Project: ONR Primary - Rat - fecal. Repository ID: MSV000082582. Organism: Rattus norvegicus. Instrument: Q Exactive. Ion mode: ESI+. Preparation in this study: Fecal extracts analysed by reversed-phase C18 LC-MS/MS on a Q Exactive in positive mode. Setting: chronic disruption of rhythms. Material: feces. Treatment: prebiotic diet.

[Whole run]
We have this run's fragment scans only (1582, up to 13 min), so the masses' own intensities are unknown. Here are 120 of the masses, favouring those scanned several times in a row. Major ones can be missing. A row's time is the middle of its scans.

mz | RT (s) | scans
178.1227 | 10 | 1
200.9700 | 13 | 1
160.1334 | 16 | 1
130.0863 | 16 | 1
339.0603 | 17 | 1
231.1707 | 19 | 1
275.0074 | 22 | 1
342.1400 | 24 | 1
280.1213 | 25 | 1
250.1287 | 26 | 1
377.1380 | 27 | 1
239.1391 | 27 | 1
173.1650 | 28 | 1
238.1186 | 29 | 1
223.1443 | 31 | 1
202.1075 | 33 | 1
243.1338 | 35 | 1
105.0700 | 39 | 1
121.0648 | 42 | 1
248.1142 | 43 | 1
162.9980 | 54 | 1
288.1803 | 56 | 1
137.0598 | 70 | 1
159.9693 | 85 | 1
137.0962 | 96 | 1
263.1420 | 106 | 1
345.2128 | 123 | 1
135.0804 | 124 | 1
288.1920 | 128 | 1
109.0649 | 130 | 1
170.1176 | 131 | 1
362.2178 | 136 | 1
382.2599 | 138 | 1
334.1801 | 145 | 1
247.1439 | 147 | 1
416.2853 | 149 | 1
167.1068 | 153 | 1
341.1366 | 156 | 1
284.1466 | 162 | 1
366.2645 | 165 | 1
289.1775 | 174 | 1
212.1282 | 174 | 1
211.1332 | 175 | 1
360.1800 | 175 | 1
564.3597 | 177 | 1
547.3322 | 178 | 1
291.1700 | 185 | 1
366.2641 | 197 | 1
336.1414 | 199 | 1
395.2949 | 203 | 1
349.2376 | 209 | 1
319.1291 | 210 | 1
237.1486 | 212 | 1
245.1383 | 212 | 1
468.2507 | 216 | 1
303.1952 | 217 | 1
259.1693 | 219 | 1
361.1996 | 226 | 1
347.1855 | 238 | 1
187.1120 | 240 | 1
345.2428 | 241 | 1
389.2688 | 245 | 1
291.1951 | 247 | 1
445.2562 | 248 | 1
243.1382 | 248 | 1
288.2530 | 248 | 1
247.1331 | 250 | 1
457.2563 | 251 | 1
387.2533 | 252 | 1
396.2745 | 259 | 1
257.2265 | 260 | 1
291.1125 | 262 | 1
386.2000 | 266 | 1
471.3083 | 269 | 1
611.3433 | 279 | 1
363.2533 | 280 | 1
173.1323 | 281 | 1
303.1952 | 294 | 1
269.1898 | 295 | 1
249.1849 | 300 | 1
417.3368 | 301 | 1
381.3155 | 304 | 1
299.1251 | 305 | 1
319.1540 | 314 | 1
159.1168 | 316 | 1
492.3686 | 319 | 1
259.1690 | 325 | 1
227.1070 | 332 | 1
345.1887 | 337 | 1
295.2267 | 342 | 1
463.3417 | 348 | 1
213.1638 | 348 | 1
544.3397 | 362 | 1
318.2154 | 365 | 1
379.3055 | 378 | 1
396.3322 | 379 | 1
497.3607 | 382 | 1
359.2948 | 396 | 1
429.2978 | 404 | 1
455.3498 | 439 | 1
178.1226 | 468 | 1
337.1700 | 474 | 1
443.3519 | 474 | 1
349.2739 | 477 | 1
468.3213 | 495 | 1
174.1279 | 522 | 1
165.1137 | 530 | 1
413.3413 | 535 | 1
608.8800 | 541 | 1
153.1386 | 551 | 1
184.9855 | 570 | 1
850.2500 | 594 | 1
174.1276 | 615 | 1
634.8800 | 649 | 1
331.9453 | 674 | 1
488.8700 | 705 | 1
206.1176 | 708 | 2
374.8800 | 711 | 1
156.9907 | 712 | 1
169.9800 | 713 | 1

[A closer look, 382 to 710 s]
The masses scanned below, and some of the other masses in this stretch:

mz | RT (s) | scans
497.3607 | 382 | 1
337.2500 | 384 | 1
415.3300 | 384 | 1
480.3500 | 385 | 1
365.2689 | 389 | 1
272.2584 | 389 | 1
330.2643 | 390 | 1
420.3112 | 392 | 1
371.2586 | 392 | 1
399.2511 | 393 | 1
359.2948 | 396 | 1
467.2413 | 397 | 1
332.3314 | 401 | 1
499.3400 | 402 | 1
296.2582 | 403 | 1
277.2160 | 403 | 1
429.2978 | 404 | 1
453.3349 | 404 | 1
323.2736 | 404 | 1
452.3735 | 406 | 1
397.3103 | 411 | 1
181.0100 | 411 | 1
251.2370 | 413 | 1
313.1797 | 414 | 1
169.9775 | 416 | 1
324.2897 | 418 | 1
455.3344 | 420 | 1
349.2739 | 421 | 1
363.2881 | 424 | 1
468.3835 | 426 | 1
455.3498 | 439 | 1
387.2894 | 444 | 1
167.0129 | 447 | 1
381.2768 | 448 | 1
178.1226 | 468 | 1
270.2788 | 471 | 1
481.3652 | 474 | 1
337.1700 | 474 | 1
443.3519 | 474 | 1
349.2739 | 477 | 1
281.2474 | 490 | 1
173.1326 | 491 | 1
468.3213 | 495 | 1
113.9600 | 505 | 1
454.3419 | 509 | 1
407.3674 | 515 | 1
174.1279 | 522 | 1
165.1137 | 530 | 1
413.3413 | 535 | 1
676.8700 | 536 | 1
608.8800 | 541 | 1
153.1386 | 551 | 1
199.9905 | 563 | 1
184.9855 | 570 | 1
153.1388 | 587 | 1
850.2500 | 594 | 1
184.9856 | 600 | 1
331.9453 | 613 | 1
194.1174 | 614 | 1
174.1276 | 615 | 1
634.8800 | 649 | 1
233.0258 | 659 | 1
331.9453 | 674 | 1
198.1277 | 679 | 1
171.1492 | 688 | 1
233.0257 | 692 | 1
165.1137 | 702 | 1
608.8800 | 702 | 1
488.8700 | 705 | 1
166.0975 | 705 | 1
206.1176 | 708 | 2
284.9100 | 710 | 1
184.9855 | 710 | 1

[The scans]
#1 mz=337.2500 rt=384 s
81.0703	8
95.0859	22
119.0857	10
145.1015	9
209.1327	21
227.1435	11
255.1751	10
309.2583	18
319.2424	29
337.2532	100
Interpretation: Small ions: 145.1015 C11H13+, 119.0857 C9H11+, 95.0859 C7H11+, 81.0703 C6H9+.

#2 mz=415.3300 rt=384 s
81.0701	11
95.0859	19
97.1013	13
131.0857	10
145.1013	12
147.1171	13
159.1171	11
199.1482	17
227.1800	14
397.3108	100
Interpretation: Small ions: 159.1171 C12H15+, 147.1171 C11H15+, 145.1013 C11H13+, 131.0857 C10H11+, 97.1013 C7H13+, 95.0859 C7H11+, 81.0701 C6H9+.

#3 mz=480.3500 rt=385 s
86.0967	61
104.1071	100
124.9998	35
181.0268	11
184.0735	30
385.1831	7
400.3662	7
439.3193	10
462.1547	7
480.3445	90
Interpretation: Small ions: 104.1071 C5H14NO+, 86.0967 C5H12N+. Often a marker: 104.1071 (choline); isomers are possible.

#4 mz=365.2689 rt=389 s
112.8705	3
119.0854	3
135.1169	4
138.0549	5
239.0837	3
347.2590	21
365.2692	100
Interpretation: The ion is C22H37O4+.
Peak assignments: m/z 119.0854 C9H11+; m/z 135.1169 C10H15+; m/z 347.2590 C22H35O3+ (loss of H2O); m/z 365.2692 precursor
Possible structures for C22H36O4 [M+H]+ (probability): CCCC12CCCC(O1)C1(C(=O)OC)CCCCCCCCCC2C1=O 9%; 2,4-dihydroxy-6-pentadecylbenzoic acid, CCCCCCCCCCCCCCCc1cc(O)cc(O)c1C(=O)O 5%; something else 86%

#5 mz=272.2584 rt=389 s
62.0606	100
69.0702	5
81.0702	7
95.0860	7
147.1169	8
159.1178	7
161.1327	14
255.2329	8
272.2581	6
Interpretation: [M+H]+ of NAE 14:0, C16H33NO2 (rule-based lipid annotation). The spectrum gives chain length, not branching or attachment site.
Peak assignments: m/z 62.0606 C2H8NO+; m/z 69.0702 C5H9+; m/z 81.0702 C6H9+; m/z 95.0860 C7H11+; m/z 147.1169 C11H15+; m/z 255.2329 C16H31O2+ (loss of NH3); m/z 272.2581 precursor

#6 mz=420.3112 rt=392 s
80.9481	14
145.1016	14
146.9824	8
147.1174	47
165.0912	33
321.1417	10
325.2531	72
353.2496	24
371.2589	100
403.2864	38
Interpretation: The ion is C25H42NO4+. Likely class: Steroids and steroid derivatives.
Peak assignments: m/z 145.1016 C11H13+; m/z 147.1174 C11H15+; m/z 165.0912 C10H13O2+; m/z 325.2531 C23H33O+; m/z 371.2589 C24H35O3+; m/z 403.2864 C25H39O4+ (loss of NH3)

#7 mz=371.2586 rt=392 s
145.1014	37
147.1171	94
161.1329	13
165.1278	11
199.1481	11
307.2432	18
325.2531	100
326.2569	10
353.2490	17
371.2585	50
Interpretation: The ion is C24H35O3+. Likely class: Steroids and steroid derivatives.
Peak assignments: m/z 145.1014 C11H13+; m/z 147.1171 C11H15+; m/z 161.1329 C12H17+; m/z 165.1278 C11H17O+; m/z 199.1481 C15H19+ (loss of C9H16O3); m/z 307.2432 C23H31+ (loss of CH2O2 + H2O); m/z 325.2531 C23H33O+ (loss of CH2O2); m/z 353.2490 C24H33O2+ (loss of H2O); m/z 371.2585 precursor

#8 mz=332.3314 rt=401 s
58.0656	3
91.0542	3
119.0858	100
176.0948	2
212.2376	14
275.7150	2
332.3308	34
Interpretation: Likely dodecyl-[(4-ethylphenyl)methyl]-dimethylazanium, CCCCCCCCCCCC[N+](C)(C)Cc1ccc(CC)cc1 or a close isomer (C23H42N, [M]+). Likely class: Benzene and substituted derivatives.
Peak assignments: m/z 119.0858 C9H11+; m/z 212.2376 C14H30N+ (loss of C9H12); m/z 332.3308 precursor

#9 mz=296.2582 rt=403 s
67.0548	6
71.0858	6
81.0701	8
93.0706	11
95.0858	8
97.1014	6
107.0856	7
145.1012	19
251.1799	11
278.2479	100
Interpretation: The ion is C18H34NO2+.
Peak assignments: m/z 67.0548 C5H7+; m/z 71.0858 C5H11+; m/z 81.0701 C6H9+; m/z 93.0706 C7H9+; m/z 95.0858 C7H11+; m/z 97.1014 C7H13+ (loss of C11H21NO2); m/z 107.0856 C8H11+ (loss of C10H23NO2); m/z 145.1012 C11H13+; m/z 278.2479 C18H32NO+ (loss of H2O)

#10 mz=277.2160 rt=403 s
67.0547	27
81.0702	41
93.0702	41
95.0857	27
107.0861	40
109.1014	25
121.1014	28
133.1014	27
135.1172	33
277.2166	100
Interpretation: The ion is C18H29O2+.
Peak assignments: m/z 67.0547 C5H7+; m/z 81.0702 C6H9+ (loss of C12H20O2); m/z 93.0702 C7H9+ (loss of C11H20O2); m/z 95.0857 C7H11+ (loss of C11H18O2); m/z 107.0861 C8H11+ (loss of C10H18O2); m/z 109.1014 C8H13+ (loss of C10H16O2); m/z 121.1014 C9H13+ (loss of C9H16O2); m/z 133.1014 C10H13+ (loss of C8H16O2); m/z 135.1172 C10H15+ (loss of C8H14O2); m/z 277.2166 precursor

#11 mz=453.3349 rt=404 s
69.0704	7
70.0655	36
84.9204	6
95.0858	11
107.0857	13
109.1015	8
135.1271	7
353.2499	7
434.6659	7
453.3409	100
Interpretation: Small ions: 109.1015 C8H13+, 107.0857 C8H11+, 95.0858 C7H11+, 70.0655 C4H8N+, 69.0704 C5H9+. Often a marker: 70.0655 (proline immonium); isomers are possible.

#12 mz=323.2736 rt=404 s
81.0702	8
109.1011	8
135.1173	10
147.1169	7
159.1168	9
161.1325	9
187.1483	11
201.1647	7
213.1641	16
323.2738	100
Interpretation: The ion is C24H35+.
Peak assignments: m/z 81.0702 C6H9+; m/z 109.1011 C8H13+; m/z 135.1173 C10H15+ (loss of C14H20); m/z 147.1169 C11H15+ (loss of C13H20); m/z 159.1168 C12H15+ (loss of C12H20); m/z 161.1325 C12H17+ (loss of C12H18); m/z 187.1483 C14H19+ (loss of C10H16); m/z 201.1647 C15H21+ (loss of C9H14); m/z 213.1641 C16H21+ (loss of C8H14); m/z 323.2738 precursor

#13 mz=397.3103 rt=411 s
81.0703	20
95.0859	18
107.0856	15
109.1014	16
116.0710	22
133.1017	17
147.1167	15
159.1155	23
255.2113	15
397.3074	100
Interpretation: Small ions: 147.1167 C11H15+, 133.1017 C10H13+, 116.0710 C5H10NO2+, 109.1014 C8H13+, 107.0856 C8H11+, 95.0859 C7H11+, 81.0703 C6H9+.

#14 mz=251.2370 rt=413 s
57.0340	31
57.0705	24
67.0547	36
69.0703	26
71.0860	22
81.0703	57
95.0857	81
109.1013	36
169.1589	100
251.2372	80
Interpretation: The ion is C17H31O+. Likely class: Organooxygen compounds.
Peak assignments: m/z 57.0340 C3H5O+ (loss of C14H26); m/z 57.0705 C4H9+ (loss of C13H22O); m/z 67.0547 C5H7+ (loss of C12H24O); m/z 69.0703 C5H9+ (loss of C12H22O); m/z 71.0860 C5H11+ (loss of C12H20O); m/z 81.0703 C6H9+ (loss of C11H22O); m/z 95.0857 C7H11+ (loss of C10H20O); m/z 109.1013 C8H13+ (loss of C9H18O); m/z 169.1589 C11H21O+ (loss of C6H10); m/z 251.2372 precursor

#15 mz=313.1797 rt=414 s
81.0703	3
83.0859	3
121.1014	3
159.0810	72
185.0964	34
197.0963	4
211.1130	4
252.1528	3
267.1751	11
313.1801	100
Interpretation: The ion is C20H25O3+. Likely class: Prenol lipids.
Peak assignments: m/z 81.0703 C6H9+; m/z 83.0859 C6H11+; m/z 159.0810 C11H11O+ (loss of C9H14O2); m/z 185.0964 C13H13O+ (loss of C7H12O2); m/z 197.0963 C14H13O+ (loss of C6H12O2); m/z 211.1130 C15H15O+ (loss of C5H10O2); m/z 267.1751 C19H23O+ (loss of CH2O2); m/z 313.1801 precursor

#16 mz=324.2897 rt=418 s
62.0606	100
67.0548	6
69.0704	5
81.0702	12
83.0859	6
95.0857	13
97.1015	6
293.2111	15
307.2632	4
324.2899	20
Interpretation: NAE 18:2, C20H37NO2, [M+H]+; N-acylethanolamine by its class-specific fragments. The chain is known only by its carbons and double bonds.
Peak assignments: m/z 62.0606 C2H8NO+; m/z 67.0548 C5H7+; m/z 69.0704 C5H9+; m/z 81.0702 C6H9+; m/z 83.0859 C6H11+; m/z 95.0857 C7H11+; m/z 97.1015 C7H13+; m/z 307.2632 C20H35O2+ (loss of NH3); m/z 324.2899 precursor

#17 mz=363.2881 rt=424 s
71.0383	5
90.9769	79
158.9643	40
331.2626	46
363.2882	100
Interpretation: Ion formula probably C21H40NaO3+. Another ion of the same compound would help confirm this.

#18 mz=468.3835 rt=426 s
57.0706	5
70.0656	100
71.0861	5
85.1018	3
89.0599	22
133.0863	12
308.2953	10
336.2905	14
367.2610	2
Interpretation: Ion formula probably C31H50NO2+. Another ion of the same compound would help confirm this.
Peak assignments: m/z 57.0706 C4H9+; m/z 70.0656 C4H8N+; m/z 71.0861 C5H11+; m/z 308.2953 C20H38NO+ (loss of C11H12O); m/z 336.2905 C21H38NO2+ (loss of C10H12)

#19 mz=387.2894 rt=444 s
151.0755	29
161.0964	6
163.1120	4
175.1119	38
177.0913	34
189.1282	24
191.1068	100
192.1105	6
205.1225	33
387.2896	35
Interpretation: Ion formula probably C25H39O3+.
Peak assignments: m/z 151.0755 C9H11O2+; m/z 161.0964 C11H13O+; m/z 175.1119 C12H15O+; m/z 177.0913 C11H13O2+; m/z 189.1282 C13H17O+ (loss of C12H22O2); m/z 191.1068 C12H15O2+ (loss of C13H24O); m/z 205.1225 C13H17O2+ (loss of C12H22O); m/z 387.2896 precursor

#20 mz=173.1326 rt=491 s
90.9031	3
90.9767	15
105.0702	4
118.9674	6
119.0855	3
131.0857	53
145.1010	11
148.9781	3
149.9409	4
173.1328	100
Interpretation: The ion is C13H17+.
Peak assignments: m/z 105.0702 C8H9+ (loss of C5H8); m/z 119.0855 C9H11+ (loss of C4H6); m/z 131.0857 C10H11+ (loss of C3H6); m/z 145.1010 C11H13+ (loss of C2H4); m/z 173.1328 precursor
Possible structures for C13H18O [M+H-H2O]+ (probability): 2-(5,6,7,8-tetrahydronaphthalen-2-yl)propan-2-ol, CC(C)(O)c1ccc2c(c1)CCCC2 17%; 4-(4-propan-2-ylphenyl)but-3-en-2-ol, CC(O)C=Cc1ccc(C(C)C)cc1 9%; 2-methyl-6-propan-2-yl-2,3-dihydro-1H-inden-1-ol, CC(C)c1ccc2c(c1)C(O)C(C)C2 5%; 2-(5,6,7,8-tetrahydronaphthalen-1-yl)propan-2-ol, CC(C)(O)c1cccc2c1CCCC2 4%; something else 65%

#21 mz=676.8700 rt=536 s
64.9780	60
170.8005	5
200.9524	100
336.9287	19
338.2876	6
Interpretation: Reads as inorganic or metal-containing ion.

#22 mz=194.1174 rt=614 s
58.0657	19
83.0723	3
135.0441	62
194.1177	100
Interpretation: Likely formula C11H15NO2 ([M+H]+, ion C11H16NO2+).
Peak assignments: m/z 58.0657 C3H8N+ (loss of C8H8O2); m/z 135.0441 C8H7O2+ (loss of C3H9N); m/z 194.1177 precursor
Possible structures for C11H15NO2 [M+H]+ (probability): 1,3-Benzodioxolylbutanamine, CCC(N)Cc1ccc2c(c1)OCO2 12%; 3-[[ethyl(methyl)amino]methyl]benzoic acid, CCN(C)Cc1cccc(C(=O)O)c1 7%; CNC(C)Cc1cccc(C(=O)O)c1 (in silico) 3%; something else 78%

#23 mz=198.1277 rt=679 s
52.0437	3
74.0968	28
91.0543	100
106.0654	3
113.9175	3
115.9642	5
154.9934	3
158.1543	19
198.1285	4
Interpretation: The ion is C14H16N+. Likely class: Benzene and substituted derivatives.
Peak assignments: m/z 91.0543 C7H7+ (loss of C7H9N); m/z 198.1285 precursor

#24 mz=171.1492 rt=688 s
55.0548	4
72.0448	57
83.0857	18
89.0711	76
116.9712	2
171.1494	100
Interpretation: Likely formula C9H18N2O ([M+H]+, ion C9H19N2O+).
Peak assignments: m/z 55.0548 C4H7+ (loss of C5H12N2O); m/z 72.0448 C3H6NO+ (loss of C6H13N); m/z 83.0857 C6H11+ (loss of C3H8N2O); m/z 89.0711 C3H9N2O+ (loss of C6H10); m/z 171.1494 precursor
Possible structures for C9H18N2O [M+H]+ (probability): 3-Cyclohexyl-1,1-dimethylurea, CN(C)C(=O)NC1CCCCC1 28%; something else 72%

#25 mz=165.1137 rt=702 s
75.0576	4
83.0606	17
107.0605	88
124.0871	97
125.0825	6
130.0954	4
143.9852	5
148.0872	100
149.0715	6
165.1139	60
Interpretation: The ion is C8H13N4+.
Peak assignments: m/z 83.0606 C4H7N2+ (loss of C4H6N2); m/z 107.0605 C6H7N2+ (loss of C2H6N2); m/z 124.0871 C6H10N3+ (loss of C2H3N); m/z 125.0825 C5H9N4+ (loss of C3H4); m/z 148.0872 C8H10N3+ (loss of NH3); m/z 165.1139 precursor

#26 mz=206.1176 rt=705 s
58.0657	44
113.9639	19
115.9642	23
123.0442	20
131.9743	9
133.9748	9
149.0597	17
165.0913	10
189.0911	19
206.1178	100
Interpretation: The ion is C12H16NO2+.
Peak assignments: m/z 58.0657 C3H8N+ (loss of C9H8O2); m/z 123.0442 C7H7O2+ (loss of C5H9N); m/z 149.0597 C9H9O2+ (loss of C3H7N); m/z 165.0913 C10H13O2+ (loss of C2H3N); m/z 189.0911 C12H13O2+ (loss of NH3); m/z 206.1178 precursor

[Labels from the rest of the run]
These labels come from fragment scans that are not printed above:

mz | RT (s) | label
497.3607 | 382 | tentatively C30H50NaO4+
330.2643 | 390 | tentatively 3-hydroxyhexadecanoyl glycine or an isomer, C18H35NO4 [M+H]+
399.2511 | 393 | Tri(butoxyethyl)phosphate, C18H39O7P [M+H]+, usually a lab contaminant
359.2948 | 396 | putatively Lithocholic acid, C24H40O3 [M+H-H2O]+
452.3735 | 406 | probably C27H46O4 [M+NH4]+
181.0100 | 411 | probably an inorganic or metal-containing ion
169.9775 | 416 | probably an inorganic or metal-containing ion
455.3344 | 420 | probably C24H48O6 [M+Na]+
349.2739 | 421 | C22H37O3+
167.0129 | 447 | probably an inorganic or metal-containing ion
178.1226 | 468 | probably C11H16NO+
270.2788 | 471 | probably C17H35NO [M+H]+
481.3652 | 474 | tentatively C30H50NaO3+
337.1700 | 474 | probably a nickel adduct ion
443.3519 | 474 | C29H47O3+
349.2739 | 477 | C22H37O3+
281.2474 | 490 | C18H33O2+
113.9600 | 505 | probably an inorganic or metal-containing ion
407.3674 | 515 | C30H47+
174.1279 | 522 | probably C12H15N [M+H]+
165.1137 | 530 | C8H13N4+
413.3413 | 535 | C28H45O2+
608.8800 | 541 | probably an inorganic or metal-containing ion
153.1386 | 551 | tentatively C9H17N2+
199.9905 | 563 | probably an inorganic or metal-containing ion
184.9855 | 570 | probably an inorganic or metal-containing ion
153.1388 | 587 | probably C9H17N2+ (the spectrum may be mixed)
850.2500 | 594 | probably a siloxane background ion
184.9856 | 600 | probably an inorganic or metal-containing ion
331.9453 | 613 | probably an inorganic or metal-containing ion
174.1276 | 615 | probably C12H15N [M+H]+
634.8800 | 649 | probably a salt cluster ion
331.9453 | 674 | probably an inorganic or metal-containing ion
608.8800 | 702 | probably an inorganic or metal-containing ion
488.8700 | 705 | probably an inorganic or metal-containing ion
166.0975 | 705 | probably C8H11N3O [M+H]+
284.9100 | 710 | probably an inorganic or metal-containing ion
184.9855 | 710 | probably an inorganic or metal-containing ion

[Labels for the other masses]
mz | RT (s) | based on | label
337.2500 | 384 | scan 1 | unlabelled
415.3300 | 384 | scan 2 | unlabelled
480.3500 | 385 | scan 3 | unlabelled
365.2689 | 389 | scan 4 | C22H37O4+
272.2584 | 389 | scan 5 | NAE 14:0, C16H33NO2 [M+H]+
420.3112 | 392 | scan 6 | C25H42NO4+
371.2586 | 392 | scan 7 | C24H35O3+
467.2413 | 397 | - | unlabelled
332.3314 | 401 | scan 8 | likely dodecyl-[(4-ethylphenyl)methyl]-dimethylazanium or an isomer, C23H42N [M]+, usually a lab contaminant
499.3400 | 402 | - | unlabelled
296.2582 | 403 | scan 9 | C18H34NO2+
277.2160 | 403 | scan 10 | C18H29O2+
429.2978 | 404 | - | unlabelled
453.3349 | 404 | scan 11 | unlabelled
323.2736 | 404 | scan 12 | C24H35+
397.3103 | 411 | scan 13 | unlabelled
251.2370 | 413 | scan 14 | C17H31O+
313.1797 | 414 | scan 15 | C20H25O3+
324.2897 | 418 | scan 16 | NAE 18:2, C20H37NO2 [M+H]+
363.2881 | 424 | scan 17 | tentatively C21H40NaO3+
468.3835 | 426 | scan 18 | tentatively C31H50NO2+
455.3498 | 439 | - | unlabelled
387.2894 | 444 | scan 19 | tentatively C25H39O3+
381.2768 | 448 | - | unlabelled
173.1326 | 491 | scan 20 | C13H17+
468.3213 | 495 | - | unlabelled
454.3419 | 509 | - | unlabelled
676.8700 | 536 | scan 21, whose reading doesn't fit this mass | unlabelled
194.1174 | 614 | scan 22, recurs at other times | probably C11H15NO2 [M+H]+ (perhaps background, or a peak's tail)
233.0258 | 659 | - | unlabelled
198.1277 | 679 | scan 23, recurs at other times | C14H16N+ (perhaps background, or a peak's tail)
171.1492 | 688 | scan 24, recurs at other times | probably C9H18N2O [M+H]+ (perhaps background, or a peak's tail)
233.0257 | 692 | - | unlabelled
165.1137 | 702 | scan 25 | C8H13N4+
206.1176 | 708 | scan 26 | C12H16NO2+